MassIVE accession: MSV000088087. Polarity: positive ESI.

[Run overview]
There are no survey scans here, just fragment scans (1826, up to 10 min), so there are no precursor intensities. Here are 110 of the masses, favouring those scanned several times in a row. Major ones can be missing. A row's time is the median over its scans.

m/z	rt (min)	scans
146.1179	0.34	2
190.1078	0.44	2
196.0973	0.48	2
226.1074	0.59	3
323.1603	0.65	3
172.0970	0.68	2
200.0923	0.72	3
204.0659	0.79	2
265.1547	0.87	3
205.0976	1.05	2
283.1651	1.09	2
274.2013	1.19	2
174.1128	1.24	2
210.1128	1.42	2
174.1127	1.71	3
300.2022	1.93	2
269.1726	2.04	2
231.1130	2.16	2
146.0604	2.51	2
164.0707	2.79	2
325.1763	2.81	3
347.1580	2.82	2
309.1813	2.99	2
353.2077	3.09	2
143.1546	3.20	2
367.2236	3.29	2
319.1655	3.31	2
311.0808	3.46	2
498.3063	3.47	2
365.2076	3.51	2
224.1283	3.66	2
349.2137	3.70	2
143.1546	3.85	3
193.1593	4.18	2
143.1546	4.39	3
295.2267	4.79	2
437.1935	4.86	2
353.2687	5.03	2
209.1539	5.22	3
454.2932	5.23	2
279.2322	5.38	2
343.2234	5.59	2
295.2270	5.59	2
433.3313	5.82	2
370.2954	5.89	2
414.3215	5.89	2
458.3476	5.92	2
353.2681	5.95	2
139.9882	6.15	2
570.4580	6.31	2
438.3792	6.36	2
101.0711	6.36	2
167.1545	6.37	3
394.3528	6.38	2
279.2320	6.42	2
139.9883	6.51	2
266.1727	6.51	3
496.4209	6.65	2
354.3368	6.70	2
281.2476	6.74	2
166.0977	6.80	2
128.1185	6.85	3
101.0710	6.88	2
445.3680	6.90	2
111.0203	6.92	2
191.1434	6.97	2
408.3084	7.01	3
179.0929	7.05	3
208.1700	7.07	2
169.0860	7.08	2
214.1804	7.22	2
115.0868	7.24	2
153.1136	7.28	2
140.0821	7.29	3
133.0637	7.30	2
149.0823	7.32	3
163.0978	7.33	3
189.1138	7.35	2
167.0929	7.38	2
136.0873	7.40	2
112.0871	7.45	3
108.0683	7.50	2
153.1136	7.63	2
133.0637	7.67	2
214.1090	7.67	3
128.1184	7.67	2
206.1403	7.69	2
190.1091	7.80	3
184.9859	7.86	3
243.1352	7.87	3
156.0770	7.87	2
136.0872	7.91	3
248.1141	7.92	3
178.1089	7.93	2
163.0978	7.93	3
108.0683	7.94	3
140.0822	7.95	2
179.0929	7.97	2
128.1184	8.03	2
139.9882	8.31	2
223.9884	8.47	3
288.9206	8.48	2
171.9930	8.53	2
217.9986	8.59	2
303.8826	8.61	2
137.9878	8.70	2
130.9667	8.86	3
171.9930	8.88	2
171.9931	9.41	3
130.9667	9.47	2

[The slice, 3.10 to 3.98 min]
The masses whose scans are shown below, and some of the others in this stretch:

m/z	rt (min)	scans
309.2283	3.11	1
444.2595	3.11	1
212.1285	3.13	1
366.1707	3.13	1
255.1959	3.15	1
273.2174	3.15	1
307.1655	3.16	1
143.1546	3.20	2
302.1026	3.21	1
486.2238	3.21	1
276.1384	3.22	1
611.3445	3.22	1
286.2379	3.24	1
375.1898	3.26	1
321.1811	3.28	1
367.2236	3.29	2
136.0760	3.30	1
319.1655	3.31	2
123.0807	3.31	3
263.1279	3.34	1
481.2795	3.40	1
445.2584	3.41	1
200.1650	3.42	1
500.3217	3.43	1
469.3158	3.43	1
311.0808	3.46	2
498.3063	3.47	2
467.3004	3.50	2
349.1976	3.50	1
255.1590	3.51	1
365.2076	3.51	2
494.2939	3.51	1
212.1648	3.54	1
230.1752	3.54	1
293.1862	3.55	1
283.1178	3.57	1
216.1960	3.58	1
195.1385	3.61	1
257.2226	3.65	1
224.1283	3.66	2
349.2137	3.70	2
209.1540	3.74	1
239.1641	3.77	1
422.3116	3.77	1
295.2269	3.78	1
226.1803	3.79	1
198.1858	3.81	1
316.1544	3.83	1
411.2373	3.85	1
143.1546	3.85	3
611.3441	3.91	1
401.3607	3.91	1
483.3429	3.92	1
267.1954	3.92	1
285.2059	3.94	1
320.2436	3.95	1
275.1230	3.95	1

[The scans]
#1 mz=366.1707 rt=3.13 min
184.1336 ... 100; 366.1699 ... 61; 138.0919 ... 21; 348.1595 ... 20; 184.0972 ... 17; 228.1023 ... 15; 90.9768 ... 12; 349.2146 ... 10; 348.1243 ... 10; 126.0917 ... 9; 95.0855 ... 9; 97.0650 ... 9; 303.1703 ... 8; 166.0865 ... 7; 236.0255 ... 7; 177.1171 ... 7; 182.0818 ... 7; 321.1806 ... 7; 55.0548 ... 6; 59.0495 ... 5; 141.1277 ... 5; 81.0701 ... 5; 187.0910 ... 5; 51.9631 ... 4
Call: The ion is best explained as C22H24NO4+.
Peak formulas, by exact mass: 55.0548 C4H7+; 59.0495 C3H7O+; 81.0701 C6H9+; 95.0855 C7H11+; 97.0650 C6H9O+; 126.0917 C7H12NO+; 138.0919 C8H12NO+; 141.1277 C9H17O+; 166.0865 C9H12NO2+; 182.0818 C9H12NO3+ (loss of C13H12O); 184.0972 C9H14NO3+ (loss of C13H10O); 184.1336 C10H18NO2+ (loss of C12H6O2); 228.1023 C14H14NO2+ (loss of C8H10O2); 348.1595 C22H22NO3+ (loss of H2O); 366.1699 C22H24NO4+ (precursor)

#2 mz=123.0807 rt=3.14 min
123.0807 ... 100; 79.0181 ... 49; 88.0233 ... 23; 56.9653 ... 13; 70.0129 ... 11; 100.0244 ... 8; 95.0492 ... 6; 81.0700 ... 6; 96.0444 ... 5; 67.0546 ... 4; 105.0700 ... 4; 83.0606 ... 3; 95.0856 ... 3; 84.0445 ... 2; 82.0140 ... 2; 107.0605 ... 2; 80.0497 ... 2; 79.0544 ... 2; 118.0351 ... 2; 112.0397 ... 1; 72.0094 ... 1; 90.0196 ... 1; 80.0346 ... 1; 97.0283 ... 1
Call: Likely formula C8H10O ([M+H]+, ion C8H11O+).
Peak formulas, by exact mass: 67.0546 C5H7+ (loss of C3H4O); 79.0181 C5H3O+ (loss of C3H8); 81.0700 C6H9+ (loss of C2H2O); 95.0492 C6H7O+ (loss of C2H4); 95.0856 C7H11+ (loss of CO); 105.0700 C8H9+ (loss of H2O); 123.0807 C8H11O+ (precursor)

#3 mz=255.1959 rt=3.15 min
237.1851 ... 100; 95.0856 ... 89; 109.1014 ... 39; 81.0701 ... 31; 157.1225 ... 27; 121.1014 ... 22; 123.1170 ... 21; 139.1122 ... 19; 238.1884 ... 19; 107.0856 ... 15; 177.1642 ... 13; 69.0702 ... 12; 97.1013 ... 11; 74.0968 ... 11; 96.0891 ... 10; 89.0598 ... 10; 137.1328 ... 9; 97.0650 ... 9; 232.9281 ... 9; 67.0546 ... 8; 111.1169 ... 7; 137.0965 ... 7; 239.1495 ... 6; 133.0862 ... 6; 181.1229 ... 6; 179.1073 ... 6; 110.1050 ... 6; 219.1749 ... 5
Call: The ion is C15H27O3+.
Peak formulas, by exact mass: 67.0546 C5H7+ (loss of C10H20O3); 69.0702 C5H9+ (loss of C10H18O3); 81.0701 C6H9+ (loss of C9H18O3); 95.0856 C7H11+ (loss of C8H16O3); 97.0650 C6H9O+ (loss of C9H18O2); 97.1013 C7H13+ (loss of C8H14O3); 107.0856 C8H11+ (loss of C7H16O3); 109.1014 C8H13+ (loss of C7H14O3); 111.1169 C8H15+ (loss of C7H12O3); 121.1014 C9H13+ (loss of C6H14O3); 123.1170 C9H15+ (loss of C6H12O3); 137.0965 C9H13O+ (loss of C6H14O2); 137.1328 C10H17+ (loss of C5H10O3); 139.1122 C9H15O+ (loss of C6H12O2); 157.1225 C9H17O2+ (loss of C6H10O); 177.1642 C13H21+ (loss of C2H6O3); 181.1229 C11H17O2+ (loss of C4H10O); 219.1749 C15H23O+ (loss of 2 H2O); 237.1851 C15H25O2+ (loss of H2O)

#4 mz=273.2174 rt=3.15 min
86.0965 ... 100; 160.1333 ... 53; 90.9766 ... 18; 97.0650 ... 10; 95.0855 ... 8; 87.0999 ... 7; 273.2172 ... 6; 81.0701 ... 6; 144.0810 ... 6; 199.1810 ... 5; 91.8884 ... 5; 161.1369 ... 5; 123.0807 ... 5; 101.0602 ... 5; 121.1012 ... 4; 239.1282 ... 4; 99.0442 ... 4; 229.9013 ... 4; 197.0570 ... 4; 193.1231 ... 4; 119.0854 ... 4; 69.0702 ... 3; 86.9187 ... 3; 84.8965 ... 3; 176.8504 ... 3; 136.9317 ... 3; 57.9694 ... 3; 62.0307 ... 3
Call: Likely formula C14H28N2O3 ([M+H]+, ion C14H29N2O3+). Class: Carboxylic acids and derivatives.
Peak formulas, by exact mass: 81.0701 C6H9+ (loss of C8H20N2O3); 86.0965 C5H12N+ (loss of C9H17NO3); 95.0855 C7H11+ (loss of C7H18N2O3); 97.0650 C6H9O+ (loss of C8H20N2O2); 99.0442 C5H7O2+ (loss of C9H22N2O); 101.0602 C5H9O2+ (loss of C9H20N2O); 121.1012 C9H13+; 123.0807 C8H11O+; 144.0810 C10H10N+; 160.1333 C8H18NO2+ (loss of C6H11NO); 199.1810 C11H23N2O+ (loss of C3H6O2); 273.2172 C14H29N2O3+ (precursor)

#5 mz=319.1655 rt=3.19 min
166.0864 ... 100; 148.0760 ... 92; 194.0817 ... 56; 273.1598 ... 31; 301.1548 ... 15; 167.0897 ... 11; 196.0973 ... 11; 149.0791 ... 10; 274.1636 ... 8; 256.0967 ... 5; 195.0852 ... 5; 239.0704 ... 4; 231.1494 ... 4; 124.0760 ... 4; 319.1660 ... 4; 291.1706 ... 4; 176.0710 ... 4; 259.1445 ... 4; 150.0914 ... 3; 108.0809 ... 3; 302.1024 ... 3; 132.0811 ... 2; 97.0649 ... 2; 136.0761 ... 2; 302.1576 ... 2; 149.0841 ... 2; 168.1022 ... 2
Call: Likely formula C17H22N2O4 ([M+H]+, ion C17H23N2O4+).
Peak formulas, by exact mass: 124.0760 C7H10NO+ (loss of C10H13NO3); 148.0760 C9H10NO+ (loss of C8H13NO3); 166.0864 C9H12NO2+ (loss of C8H11NO2); 194.0817 C10H12NO3+ (loss of C7H11NO); 196.0973 C10H14NO3+ (loss of C7H9NO); 231.1494 C14H19N2O+ (loss of C3H4O3); 256.0967 C15H14NO3+; 273.1598 C16H21N2O2+ (loss of CH2O2); 301.1548 C17H21N2O3+ (loss of H2O); 319.1660 C17H23N2O4+ (precursor)

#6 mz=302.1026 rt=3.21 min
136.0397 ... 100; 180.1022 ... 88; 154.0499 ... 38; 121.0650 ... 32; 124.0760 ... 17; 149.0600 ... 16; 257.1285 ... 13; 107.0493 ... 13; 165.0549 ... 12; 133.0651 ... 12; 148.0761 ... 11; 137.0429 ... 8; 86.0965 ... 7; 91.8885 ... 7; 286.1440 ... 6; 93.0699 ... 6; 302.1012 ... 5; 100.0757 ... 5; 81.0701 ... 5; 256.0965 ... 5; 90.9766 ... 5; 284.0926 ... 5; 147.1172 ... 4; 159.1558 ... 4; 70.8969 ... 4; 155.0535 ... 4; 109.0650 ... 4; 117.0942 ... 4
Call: Likely formula C16H15NO5 ([M+H]+, ion C16H16NO5+). Class: Benzene and substituted derivatives.
Peak formulas, by exact mass: 81.0701 C6H9+; 93.0699 C7H9+; 100.0757 C5H10NO+; 107.0493 C7H7O+ (loss of C9H9NO4); 121.0650 C8H9O+ (loss of C8H7NO4); 124.0760 C7H10NO+ (loss of C9H6O4); 133.0651 C9H9O+ (loss of C7H7NO4); 136.0397 C7H6NO2+ (loss of C9H10O3); 148.0761 C9H10NO+ (loss of C7H6O4); 149.0600 C9H9O2+ (loss of C7H7NO3); 154.0499 C7H8NO3+ (loss of C9H8O2); 165.0549 C9H9O3+ (loss of C7H7NO2); 256.0965 C15H14NO3+ (loss of CH2O2); 284.0926 C16H14NO4+ (loss of H2O); 302.1012 C16H16NO5+ (precursor)

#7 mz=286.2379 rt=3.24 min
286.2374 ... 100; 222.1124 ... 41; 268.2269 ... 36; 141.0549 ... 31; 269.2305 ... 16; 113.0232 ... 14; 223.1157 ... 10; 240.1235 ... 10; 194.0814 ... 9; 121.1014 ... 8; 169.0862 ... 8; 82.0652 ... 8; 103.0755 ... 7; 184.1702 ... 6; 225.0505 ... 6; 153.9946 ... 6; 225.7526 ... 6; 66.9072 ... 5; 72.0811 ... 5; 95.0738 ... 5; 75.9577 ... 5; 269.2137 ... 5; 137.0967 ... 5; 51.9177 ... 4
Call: Ion formula probably C16H32NO3+. This scan alone may not settle the call.

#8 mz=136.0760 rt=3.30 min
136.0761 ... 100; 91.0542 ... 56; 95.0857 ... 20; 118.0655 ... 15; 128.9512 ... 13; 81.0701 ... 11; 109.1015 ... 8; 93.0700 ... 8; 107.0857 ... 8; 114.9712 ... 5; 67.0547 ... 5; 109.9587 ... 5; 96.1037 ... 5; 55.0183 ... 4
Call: The ion is C8H10NO+.
Peak formulas, by exact mass: 55.0183 C3H3O+ (loss of C5H7N); 67.0547 C5H7+ (loss of C3H3NO); 81.0701 C6H9+ (loss of C2HNO); 91.0542 C7H7+ (loss of CH3NO); 93.0700 C7H9+ (loss of HNCO); 118.0655 C8H8N+ (loss of H2O); 136.0761 C8H10NO+ (precursor)

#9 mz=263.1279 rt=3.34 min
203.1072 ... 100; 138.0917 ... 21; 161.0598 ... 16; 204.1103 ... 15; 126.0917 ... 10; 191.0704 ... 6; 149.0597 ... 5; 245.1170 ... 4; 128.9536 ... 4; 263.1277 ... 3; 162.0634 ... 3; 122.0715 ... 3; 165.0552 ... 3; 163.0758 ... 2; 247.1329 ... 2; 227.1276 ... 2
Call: The ion is C15H19O4+.
Peak formulas, by exact mass: 149.0597 C9H9O2+ (loss of C6H10O2); 161.0598 C10H9O2+ (loss of C5H10O2); 191.0704 C11H11O3+ (loss of C4H8O); 203.1072 C13H15O2+ (loss of C2H4O2); 263.1277 C15H19O4+ (precursor)

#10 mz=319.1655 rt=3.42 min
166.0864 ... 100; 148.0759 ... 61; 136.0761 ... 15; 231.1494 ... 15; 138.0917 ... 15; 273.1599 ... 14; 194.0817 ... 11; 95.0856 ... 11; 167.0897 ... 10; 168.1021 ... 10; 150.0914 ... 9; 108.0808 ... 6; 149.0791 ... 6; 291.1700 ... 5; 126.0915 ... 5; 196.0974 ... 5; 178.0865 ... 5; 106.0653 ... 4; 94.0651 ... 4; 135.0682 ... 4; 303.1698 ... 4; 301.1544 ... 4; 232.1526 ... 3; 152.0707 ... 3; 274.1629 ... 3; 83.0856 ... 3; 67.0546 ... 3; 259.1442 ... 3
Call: Likely formula C17H22N2O4 ([M+H]+, ion C17H23N2O4+).
Peak formulas, by exact mass: 95.0856 C7H11+; 106.0653 C7H8N+; 108.0808 C7H10N+; 126.0915 C7H12NO+ (loss of C10H11NO3); 136.0761 C8H10NO+ (loss of C9H13NO3); 138.0917 C8H12NO+ (loss of C9H11NO3); 148.0759 C9H10NO+ (loss of C8H13NO3); 150.0914 C9H12NO+ (loss of C8H11NO3); 166.0864 C9H12NO2+ (loss of C8H11NO2); 168.1021 C9H14NO2+ (loss of C8H9NO2); 178.0865 C10H12NO2+ (loss of C7H11NO2); 194.0817 C10H12NO3+ (loss of C7H11NO); 196.0974 C10H14NO3+ (loss of C7H9NO); 231.1494 C14H19N2O+ (loss of C3H4O3); 273.1599 C16H21N2O2+ (loss of CH2O2); 291.1700 C16H23N2O3+ (loss of CO)

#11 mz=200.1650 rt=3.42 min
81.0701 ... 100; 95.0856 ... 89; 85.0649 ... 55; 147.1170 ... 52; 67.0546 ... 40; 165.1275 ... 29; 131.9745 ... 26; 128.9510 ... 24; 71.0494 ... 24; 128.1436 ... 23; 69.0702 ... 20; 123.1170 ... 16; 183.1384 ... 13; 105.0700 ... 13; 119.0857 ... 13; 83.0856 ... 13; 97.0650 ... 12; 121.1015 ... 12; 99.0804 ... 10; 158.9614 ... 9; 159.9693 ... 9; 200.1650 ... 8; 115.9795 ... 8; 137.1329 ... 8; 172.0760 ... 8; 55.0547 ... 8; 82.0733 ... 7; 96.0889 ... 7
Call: The ion is C11H22NO2+.
Peak formulas, by exact mass: 55.0547 C4H7+ (loss of C7H15NO2); 67.0546 C5H7+ (loss of C6H15NO2); 69.0702 C5H9+ (loss of C6H13NO2); 71.0494 C4H7O+ (loss of C7H15NO); 81.0701 C6H9+ (loss of C5H13NO2); 83.0856 C6H11+ (loss of C5H11NO2); 85.0649 C5H9O+ (loss of C6H13NO); 95.0856 C7H11+ (loss of C4H11NO2); 97.0650 C6H9O+ (loss of C5H13NO); 99.0804 C6H11O+ (loss of C5H11NO); 105.0700 C8H9+; 119.0857 C9H11+; 121.1015 C9H13+; 123.1170 C9H15+ (loss of C2H7NO2); 137.1329 C10H17+ (loss of CH5NO2); 147.1170 C11H15+ (loss of 2 H2O + NH3); 165.1275 C11H17O+ (loss of H2O + NH3); 183.1384 C11H19O2+ (loss of NH3); 200.1650 C11H22NO2+ (precursor)

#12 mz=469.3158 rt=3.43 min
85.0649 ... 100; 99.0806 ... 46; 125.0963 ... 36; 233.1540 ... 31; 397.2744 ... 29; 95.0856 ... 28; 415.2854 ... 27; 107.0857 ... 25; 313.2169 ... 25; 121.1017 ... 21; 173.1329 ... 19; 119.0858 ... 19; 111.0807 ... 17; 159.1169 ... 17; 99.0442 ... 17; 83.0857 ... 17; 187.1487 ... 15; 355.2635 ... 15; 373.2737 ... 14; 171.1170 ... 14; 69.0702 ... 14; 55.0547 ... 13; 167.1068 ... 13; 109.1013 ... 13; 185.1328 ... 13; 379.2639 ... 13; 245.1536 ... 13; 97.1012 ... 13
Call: Mass differences fit 3 H2O to 415.2854. Fragments with one fitting formula: 173.1329 C13H17+, 171.1170 C13H15+, 159.1169 C12H15+, 125.0963 C8H13O+, 121.1017 C9H13+, 119.0858 C9H11+, 111.0807 C7H11O+, 109.1013 C8H13+, 107.0857 C8H11+, 99.0806 C6H11O+, 99.0442 C5H7O2+, 97.1012 C7H13+, 95.0856 C7H11+, 85.0649 C5H9O+, 83.0857 C6H11+, 69.0702 C5H9+, 55.0547 C4H7+.

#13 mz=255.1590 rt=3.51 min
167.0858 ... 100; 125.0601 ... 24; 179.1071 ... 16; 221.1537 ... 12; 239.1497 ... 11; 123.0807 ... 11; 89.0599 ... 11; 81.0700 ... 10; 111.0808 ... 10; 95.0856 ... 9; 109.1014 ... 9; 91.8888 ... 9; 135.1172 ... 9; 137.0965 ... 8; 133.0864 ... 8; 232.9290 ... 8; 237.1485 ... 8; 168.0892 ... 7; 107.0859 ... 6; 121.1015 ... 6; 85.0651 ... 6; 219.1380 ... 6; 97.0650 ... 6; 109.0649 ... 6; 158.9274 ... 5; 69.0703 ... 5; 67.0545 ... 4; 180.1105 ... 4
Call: The ion is C14H23O4+.
Peak formulas, by exact mass: 67.0545 C5H7+ (loss of C9H16O4); 69.0703 C5H9+ (loss of C9H14O4); 81.0700 C6H9+ (loss of C8H14O4); 85.0651 C5H9O+ (loss of C9H14O3); 95.0856 C7H11+ (loss of C7H12O4); 97.0650 C6H9O+ (loss of C8H14O3); 107.0859 C8H11+ (loss of C6H12O4); 109.0649 C7H9O+ (loss of C7H14O3); 109.1014 C8H13+ (loss of C6H10O4); 111.0808 C7H11O+ (loss of C7H12O3); 121.1015 C9H13+ (loss of C5H10O4); 123.0807 C8H11O+ (loss of C6H12O3); 125.0601 C7H9O2+ (loss of C7H14O2); 135.1172 C10H15+ (loss of C4H8O4); 137.0965 C9H13O+ (loss of C5H10O3); 167.0858 C13H11+; 179.1071 C11H15O2+ (loss of C3H8O2); 219.1380 C14H19O2+ (loss of 2 H2O); 237.1485 C14H21O3+ (loss of H2O)

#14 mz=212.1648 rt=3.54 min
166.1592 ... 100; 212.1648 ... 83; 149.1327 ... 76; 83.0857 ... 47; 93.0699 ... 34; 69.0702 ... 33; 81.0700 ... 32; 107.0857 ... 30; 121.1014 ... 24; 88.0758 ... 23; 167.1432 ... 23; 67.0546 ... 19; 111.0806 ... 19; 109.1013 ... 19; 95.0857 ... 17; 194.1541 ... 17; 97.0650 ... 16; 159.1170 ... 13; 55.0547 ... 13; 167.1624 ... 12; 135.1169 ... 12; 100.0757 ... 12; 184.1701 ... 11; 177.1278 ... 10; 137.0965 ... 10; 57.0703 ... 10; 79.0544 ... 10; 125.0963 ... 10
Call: Level 3: related to the [M+H-H2O]+ ion of Dodecanedioic acid, O=C(O)CCCCCCCCCCC(=O)O, with +HN -O (-0.9840 Da). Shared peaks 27, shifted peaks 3. Ion formula C12H22NO2+. The formula is firmer than the structure.
Peak formulas, by exact mass: 55.0547 C4H7+ (loss of C8H15NO2); 57.0703 C4H9+ (loss of C8H13NO2); 67.0546 C5H7+ (loss of C7H15NO2); 69.0702 C5H9+ (loss of C7H13NO2); 79.0544 C6H7+ (loss of C6H15NO2); 81.0700 C6H9+ (loss of C6H13NO2); 83.0857 C6H11+ (loss of C6H11NO2); 88.0758 C4H10NO+ (loss of C8H12O); 93.0699 C7H9+ (loss of C5H13NO2); 95.0857 C7H11+ (loss of C5H11NO2); 97.0650 C6H9O+ (loss of C6H13NO); 107.0857 C8H11+ (loss of C4H11NO2); 109.1013 C8H13+ (loss of C4H9NO2); 111.0806 C7H11O+ (loss of C5H11NO); 121.1014 C9H13+ (loss of C3H9NO2); 125.0963 C8H13O+ (loss of C4H9NO); 135.1169 C10H15+ (loss of C2H7NO2); 149.1327 C11H17+ (loss of CH5NO2); 159.1170 C12H15+ (loss of 2 H2O + NH3); 166.1592 C11H20N+ (loss of CH2O2); 167.1432 C11H19O+ (loss of CH3NO); 212.1648 C12H22NO2+ (precursor)

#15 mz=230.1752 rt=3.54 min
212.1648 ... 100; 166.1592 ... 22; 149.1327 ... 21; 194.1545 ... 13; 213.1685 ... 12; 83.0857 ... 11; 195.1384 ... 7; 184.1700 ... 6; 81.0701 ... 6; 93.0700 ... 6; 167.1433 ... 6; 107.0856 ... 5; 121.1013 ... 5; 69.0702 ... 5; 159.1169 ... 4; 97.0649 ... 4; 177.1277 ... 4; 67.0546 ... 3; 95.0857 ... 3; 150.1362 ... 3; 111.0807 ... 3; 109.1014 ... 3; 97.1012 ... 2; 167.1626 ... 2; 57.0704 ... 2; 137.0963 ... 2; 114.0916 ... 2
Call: Likely formula C12H23NO3 ([M+H]+, ion C12H24NO3+). Class: Fatty Acyls.
Candidates for C12H23NO3 [M+H]+, with the chance of each: 12-amino-12-oxododecanoic acid, NC(=O)CCCCCCCCCCC(=O)O (in silico) 21%; other 79%
Peak formulas, by exact mass: 69.0702 C5H9+ (loss of C7H15NO3); 81.0701 C6H9+ (loss of C6H15NO3); 83.0857 C6H11+ (loss of C6H13NO3); 93.0700 C7H9+; 107.0856 C8H11+; 121.1013 C9H13+; 149.1327 C11H17+; 159.1169 C12H15+; 166.1592 C11H20N+ (loss of CH2O2 + H2O); 167.1433 C11H19O+ (loss of CH5NO2); 184.1700 C11H22NO+ (loss of CH2O2); 194.1545 C12H20NO+ (loss of 2 H2O); 195.1384 C12H19O2+ (loss of H2O + NH3); 212.1648 C12H22NO2+ (loss of H2O)

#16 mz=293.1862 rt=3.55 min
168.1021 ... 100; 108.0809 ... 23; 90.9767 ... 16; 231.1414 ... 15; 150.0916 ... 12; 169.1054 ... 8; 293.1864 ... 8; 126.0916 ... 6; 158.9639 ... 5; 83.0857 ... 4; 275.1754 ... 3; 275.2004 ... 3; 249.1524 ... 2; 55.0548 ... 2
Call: The ion is C16H25N2O3+.
Peak formulas, by exact mass: 83.0857 C6H11+; 108.0809 C7H10N+ (loss of C9H15NO3); 126.0916 C7H12NO+ (loss of C9H13NO2); 150.0916 C9H12NO+ (loss of C7H13NO2); 168.1021 C9H14NO2+ (loss of C7H11NO); 293.1864 C16H25N2O3+ (precursor)

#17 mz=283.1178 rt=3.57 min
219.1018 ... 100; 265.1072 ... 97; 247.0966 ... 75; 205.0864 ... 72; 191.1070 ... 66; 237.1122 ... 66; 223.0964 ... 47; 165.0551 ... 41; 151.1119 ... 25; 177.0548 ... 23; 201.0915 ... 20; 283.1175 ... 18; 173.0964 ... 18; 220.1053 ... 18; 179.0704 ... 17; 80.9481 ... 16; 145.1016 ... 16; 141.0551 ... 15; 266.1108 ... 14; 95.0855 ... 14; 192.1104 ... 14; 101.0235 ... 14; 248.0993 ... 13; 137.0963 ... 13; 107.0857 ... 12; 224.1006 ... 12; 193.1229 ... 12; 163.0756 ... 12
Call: Likely formula C14H18O6 ([M+H]+, ion C14H19O6+).
Peak formulas, by exact mass: 95.0855 C7H11+ (loss of C7H8O6); 101.0235 C4H5O3+ (loss of C10H14O3); 107.0857 C8H11+ (loss of C6H8O6); 137.0963 C9H13O+ (loss of C5H6O5); 141.0551 C7H9O3+ (loss of C7H10O3); 145.1016 C11H13+ (loss of C3H6O6); 151.1119 C10H15O+ (loss of C4H4O5); 163.0756 C10H11O2+ (loss of C4H8O4); 165.0551 C9H9O3+ (loss of C5H10O3); 173.0964 C12H13O+ (loss of C2H6O5); 177.0548 C10H9O3+ (loss of C4H10O3); 179.0704 C10H11O3+ (loss of C4H8O3); 191.1070 C12H15O2+ (loss of C2H4O4); 193.1229 C12H17O2+ (loss of C2H2O4); 201.0915 C13H13O2+; 205.0864 C12H13O3+ (loss of C2H6O3); 219.1018 C13H15O3+ (loss of CH2O2 + H2O); 223.0964 C12H15O4+ (loss of C2H4O2); 237.1122 C13H17O4+ (loss of CH2O2); 247.0966 C14H15O4+ (loss of 2 H2O); 265.1072 C14H17O5+ (loss of H2O); 283.1175 C14H19O6+ (precursor)

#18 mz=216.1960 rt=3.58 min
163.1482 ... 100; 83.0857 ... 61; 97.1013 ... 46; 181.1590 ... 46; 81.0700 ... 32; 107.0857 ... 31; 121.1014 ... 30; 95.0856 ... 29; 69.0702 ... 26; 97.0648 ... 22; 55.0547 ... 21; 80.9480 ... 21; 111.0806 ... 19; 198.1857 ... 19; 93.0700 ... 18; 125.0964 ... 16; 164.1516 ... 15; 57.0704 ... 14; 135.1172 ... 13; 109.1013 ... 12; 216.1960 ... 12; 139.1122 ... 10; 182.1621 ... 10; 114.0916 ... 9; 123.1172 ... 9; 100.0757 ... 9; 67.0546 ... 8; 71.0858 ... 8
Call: The ion is C12H26NO2+. Class: Fatty Acyls.
Peak formulas, by exact mass: 55.0547 C4H7+ (loss of C8H19NO2); 57.0704 C4H9+ (loss of C8H17NO2); 67.0546 C5H7+; 69.0702 C5H9+ (loss of C7H17NO2); 71.0858 C5H11+ (loss of C7H15NO2); 81.0700 C6H9+; 83.0857 C6H11+ (loss of C6H15NO2); 93.0700 C7H9+; 95.0856 C7H11+; 97.0648 C6H9O+; 97.1013 C7H13+ (loss of C5H13NO2); 100.0757 C5H10NO+ (loss of C7H16O); 107.0857 C8H11+; 109.1013 C8H13+; 111.0806 C7H11O+; 114.0916 C6H12NO+ (loss of C6H14O); 121.1014 C9H13+; 123.1172 C9H15+; 135.1172 C10H15+; 139.1122 C9H15O+; 163.1482 C12H19+ (loss of 2 H2O + NH3); 181.1590 C12H21O+ (loss of H2O + NH3); 198.1857 C12H24NO+ (loss of H2O); 216.1960 C12H26NO2+ (precursor)

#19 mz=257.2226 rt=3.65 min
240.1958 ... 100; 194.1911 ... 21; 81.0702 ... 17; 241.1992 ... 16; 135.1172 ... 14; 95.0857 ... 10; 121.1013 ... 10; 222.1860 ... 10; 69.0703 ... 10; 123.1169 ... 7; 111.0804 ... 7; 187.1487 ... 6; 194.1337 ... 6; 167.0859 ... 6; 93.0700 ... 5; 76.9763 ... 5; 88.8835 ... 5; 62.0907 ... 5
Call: Likely formula C14H28N2O2 ([M+H]+, ion C14H29N2O2+). Class: Fatty Acyls.
Candidates, with the chance of each: tetradecanediamide, NC(=O)CCCCCCCCCCCCC(N)=O as [M+H]+ 44%; 13-cyanotridecanoic acid, N#CCCCCCCCCCCCCC(=O)O as [M+NH4]+ 7%; other 49%
Peak formulas, by exact mass: 69.0703 C5H9+ (loss of C9H20N2O2); 81.0702 C6H9+ (loss of C8H20N2O2); 93.0700 C7H9+; 95.0857 C7H11+ (loss of C7H18N2O2); 111.0804 C7H11O+ (loss of C7H18N2O); 121.1013 C9H13+; 123.1169 C9H15+ (loss of C5H14N2O2); 135.1172 C10H15+; 194.1911 C13H24N+ (loss of CH5NO2); 222.1860 C14H24NO+ (loss of H2O + NH3); 240.1958 C14H26NO2+ (loss of NH3)

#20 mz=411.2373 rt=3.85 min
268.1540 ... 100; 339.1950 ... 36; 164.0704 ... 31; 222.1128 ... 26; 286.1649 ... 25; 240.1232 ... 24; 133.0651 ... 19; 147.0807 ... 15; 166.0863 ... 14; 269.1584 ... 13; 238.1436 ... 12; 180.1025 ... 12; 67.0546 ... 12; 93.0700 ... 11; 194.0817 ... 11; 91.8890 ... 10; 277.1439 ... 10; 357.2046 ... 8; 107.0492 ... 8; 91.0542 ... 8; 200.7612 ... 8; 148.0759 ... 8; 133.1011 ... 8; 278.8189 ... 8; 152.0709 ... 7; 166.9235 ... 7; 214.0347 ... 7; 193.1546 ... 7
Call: Ion formula probably C22H35O7+. This scan alone may not settle the call.

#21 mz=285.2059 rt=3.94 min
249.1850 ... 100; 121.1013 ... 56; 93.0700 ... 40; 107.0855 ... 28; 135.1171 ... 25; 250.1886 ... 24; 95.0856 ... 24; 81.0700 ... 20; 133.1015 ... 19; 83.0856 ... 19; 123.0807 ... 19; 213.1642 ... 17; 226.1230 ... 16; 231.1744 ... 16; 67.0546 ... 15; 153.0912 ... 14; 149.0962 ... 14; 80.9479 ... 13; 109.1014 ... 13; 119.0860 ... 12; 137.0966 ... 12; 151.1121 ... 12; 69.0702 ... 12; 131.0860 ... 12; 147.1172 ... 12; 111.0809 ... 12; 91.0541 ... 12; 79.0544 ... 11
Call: The ion is C16H29O4+.
Peak formulas, by exact mass: 67.0546 C5H7+; 69.0702 C5H9+; 79.0544 C6H7+; 81.0700 C6H9+; 83.0856 C6H11+; 91.0541 C7H7+; 93.0700 C7H9+ (loss of C9H20O4); 95.0856 C7H11+ (loss of C9H18O4); 107.0855 C8H11+ (loss of C8H18O4); 109.1014 C8H13+ (loss of C8H16O4); 111.0809 C7H11O+ (loss of C9H18O3); 119.0860 C9H11+; 121.1013 C9H13+ (loss of C7H16O4); 123.0807 C8H11O+ (loss of C8H18O3); 131.0860 C10H11+; 133.1015 C10H13+; 135.1171 C10H15+ (loss of C6H14O4); 137.0966 C9H13O+ (loss of C7H16O3); 147.1172 C11H15+; 149.0962 C10H13O+; 151.1121 C10H15O+ (loss of C6H14O3); 153.0912 C9H13O2+ (loss of C7H16O2); 213.1642 C16H21+; 231.1744 C16H23O+ (loss of 3 H2O); 249.1850 C16H25O2+ (loss of 2 H2O)

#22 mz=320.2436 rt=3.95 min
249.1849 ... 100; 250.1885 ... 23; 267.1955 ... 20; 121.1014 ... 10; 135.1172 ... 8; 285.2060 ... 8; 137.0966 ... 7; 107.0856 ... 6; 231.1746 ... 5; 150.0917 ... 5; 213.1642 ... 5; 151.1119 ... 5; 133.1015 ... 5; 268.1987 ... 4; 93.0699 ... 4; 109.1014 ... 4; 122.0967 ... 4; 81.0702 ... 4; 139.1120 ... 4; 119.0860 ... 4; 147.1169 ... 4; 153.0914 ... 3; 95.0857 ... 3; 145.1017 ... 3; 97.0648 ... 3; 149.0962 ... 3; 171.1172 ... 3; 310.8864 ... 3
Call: Likely formula C16H30O5 ([M+NH4]+, ion C16H34NO5+).
Peak formulas, by exact mass: 107.0856 C8H11+; 121.1014 C9H13+; 133.1015 C10H13+; 135.1172 C10H15+; 137.0966 C9H13O+; 150.0917 C9H12NO+; 151.1119 C10H15O+; 231.1746 C16H23O+; 249.1849 C16H25O2+; 267.1955 C16H27O3+ (loss of 2 H2O + NH3); 285.2060 C16H29O4+ (loss of H2O + NH3)

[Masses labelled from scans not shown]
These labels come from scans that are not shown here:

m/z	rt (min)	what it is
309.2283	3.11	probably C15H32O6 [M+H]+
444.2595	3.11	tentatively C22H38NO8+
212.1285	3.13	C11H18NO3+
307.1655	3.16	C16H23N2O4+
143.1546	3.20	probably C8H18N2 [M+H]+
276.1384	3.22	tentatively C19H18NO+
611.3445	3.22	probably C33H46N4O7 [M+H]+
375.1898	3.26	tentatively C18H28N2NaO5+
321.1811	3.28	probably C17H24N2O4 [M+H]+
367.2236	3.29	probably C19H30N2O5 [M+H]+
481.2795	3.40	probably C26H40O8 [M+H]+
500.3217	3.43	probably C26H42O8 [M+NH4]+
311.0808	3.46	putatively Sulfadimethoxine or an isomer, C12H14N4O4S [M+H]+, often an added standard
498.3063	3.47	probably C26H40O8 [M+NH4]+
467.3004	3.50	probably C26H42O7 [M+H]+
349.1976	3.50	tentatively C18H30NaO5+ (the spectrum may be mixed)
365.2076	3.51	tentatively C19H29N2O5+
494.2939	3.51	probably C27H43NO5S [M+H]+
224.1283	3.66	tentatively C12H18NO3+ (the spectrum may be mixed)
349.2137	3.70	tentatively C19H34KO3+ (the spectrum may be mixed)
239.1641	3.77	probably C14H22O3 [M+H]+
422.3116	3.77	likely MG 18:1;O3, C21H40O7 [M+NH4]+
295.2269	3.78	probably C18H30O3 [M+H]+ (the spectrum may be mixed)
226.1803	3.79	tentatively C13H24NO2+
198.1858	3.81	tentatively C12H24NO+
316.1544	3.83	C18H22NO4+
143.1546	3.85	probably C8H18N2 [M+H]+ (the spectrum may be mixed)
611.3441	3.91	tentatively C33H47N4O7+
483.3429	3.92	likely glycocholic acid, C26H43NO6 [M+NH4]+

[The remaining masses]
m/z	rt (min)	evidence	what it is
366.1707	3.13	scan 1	C22H24NO4+
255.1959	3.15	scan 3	C15H27O3+
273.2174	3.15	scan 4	probably C14H28N2O3 [M+H]+
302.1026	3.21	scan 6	probably C16H15NO5 [M+H]+
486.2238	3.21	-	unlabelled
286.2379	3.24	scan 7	tentatively C16H32NO3+
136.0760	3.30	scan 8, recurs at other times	C8H10NO+ (perhaps background, or a peak's tail)
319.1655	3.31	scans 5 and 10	probably C17H22N2O4 [M+H]+
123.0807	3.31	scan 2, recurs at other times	probably C8H10O [M+H]+ (perhaps background, or a peak's tail)
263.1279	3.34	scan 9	C15H19O4+
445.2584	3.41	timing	probably [M+H-2H2O]+ of the molecule that gives 481.2795 (C26H40O8)
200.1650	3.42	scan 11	C11H22NO2+
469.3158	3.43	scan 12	unlabelled
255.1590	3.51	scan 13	C14H23O4+
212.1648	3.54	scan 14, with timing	probably [M+H-H2O]+ of the molecule that gives 230.1752 (C12H23NO3)
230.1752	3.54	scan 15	probably C12H23NO3 [M+H]+
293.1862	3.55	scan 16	C16H25N2O3+
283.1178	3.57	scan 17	probably C14H18O6 [M+H]+
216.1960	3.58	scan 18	C12H26NO2+
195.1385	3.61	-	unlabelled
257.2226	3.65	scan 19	probably C14H28N2O2 [M+H]+
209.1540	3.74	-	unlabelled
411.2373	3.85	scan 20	tentatively C22H35O7+
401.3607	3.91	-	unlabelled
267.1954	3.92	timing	probably [M+H-2H2O]+ of the molecule that gives 320.2436 (C16H30O5)
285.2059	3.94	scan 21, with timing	probably [M+H-H2O]+ of the molecule that gives 320.2436 (C16H30O5)
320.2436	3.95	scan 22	probably C16H30O5 [M+NH4]+
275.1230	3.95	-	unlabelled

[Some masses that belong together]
- At 3.40 min, 2 masses probably come from one molecule, C26H40O8: 481.2795 [M+H]+ and 445.2584 [M+H-2H2O]+.
- At 3.54 min, 2 masses probably come from one molecule, C12H23NO3: 230.1752 [M+H]+ and 212.1648 [M+H-H2O]+.
- At 3.95 min, 3 masses probably come from one molecule, C16H30O5: 320.2436 [M+NH4]+, 285.2059 [M+H-H2O]+ and 267.1954 [M+H-2H2O]+.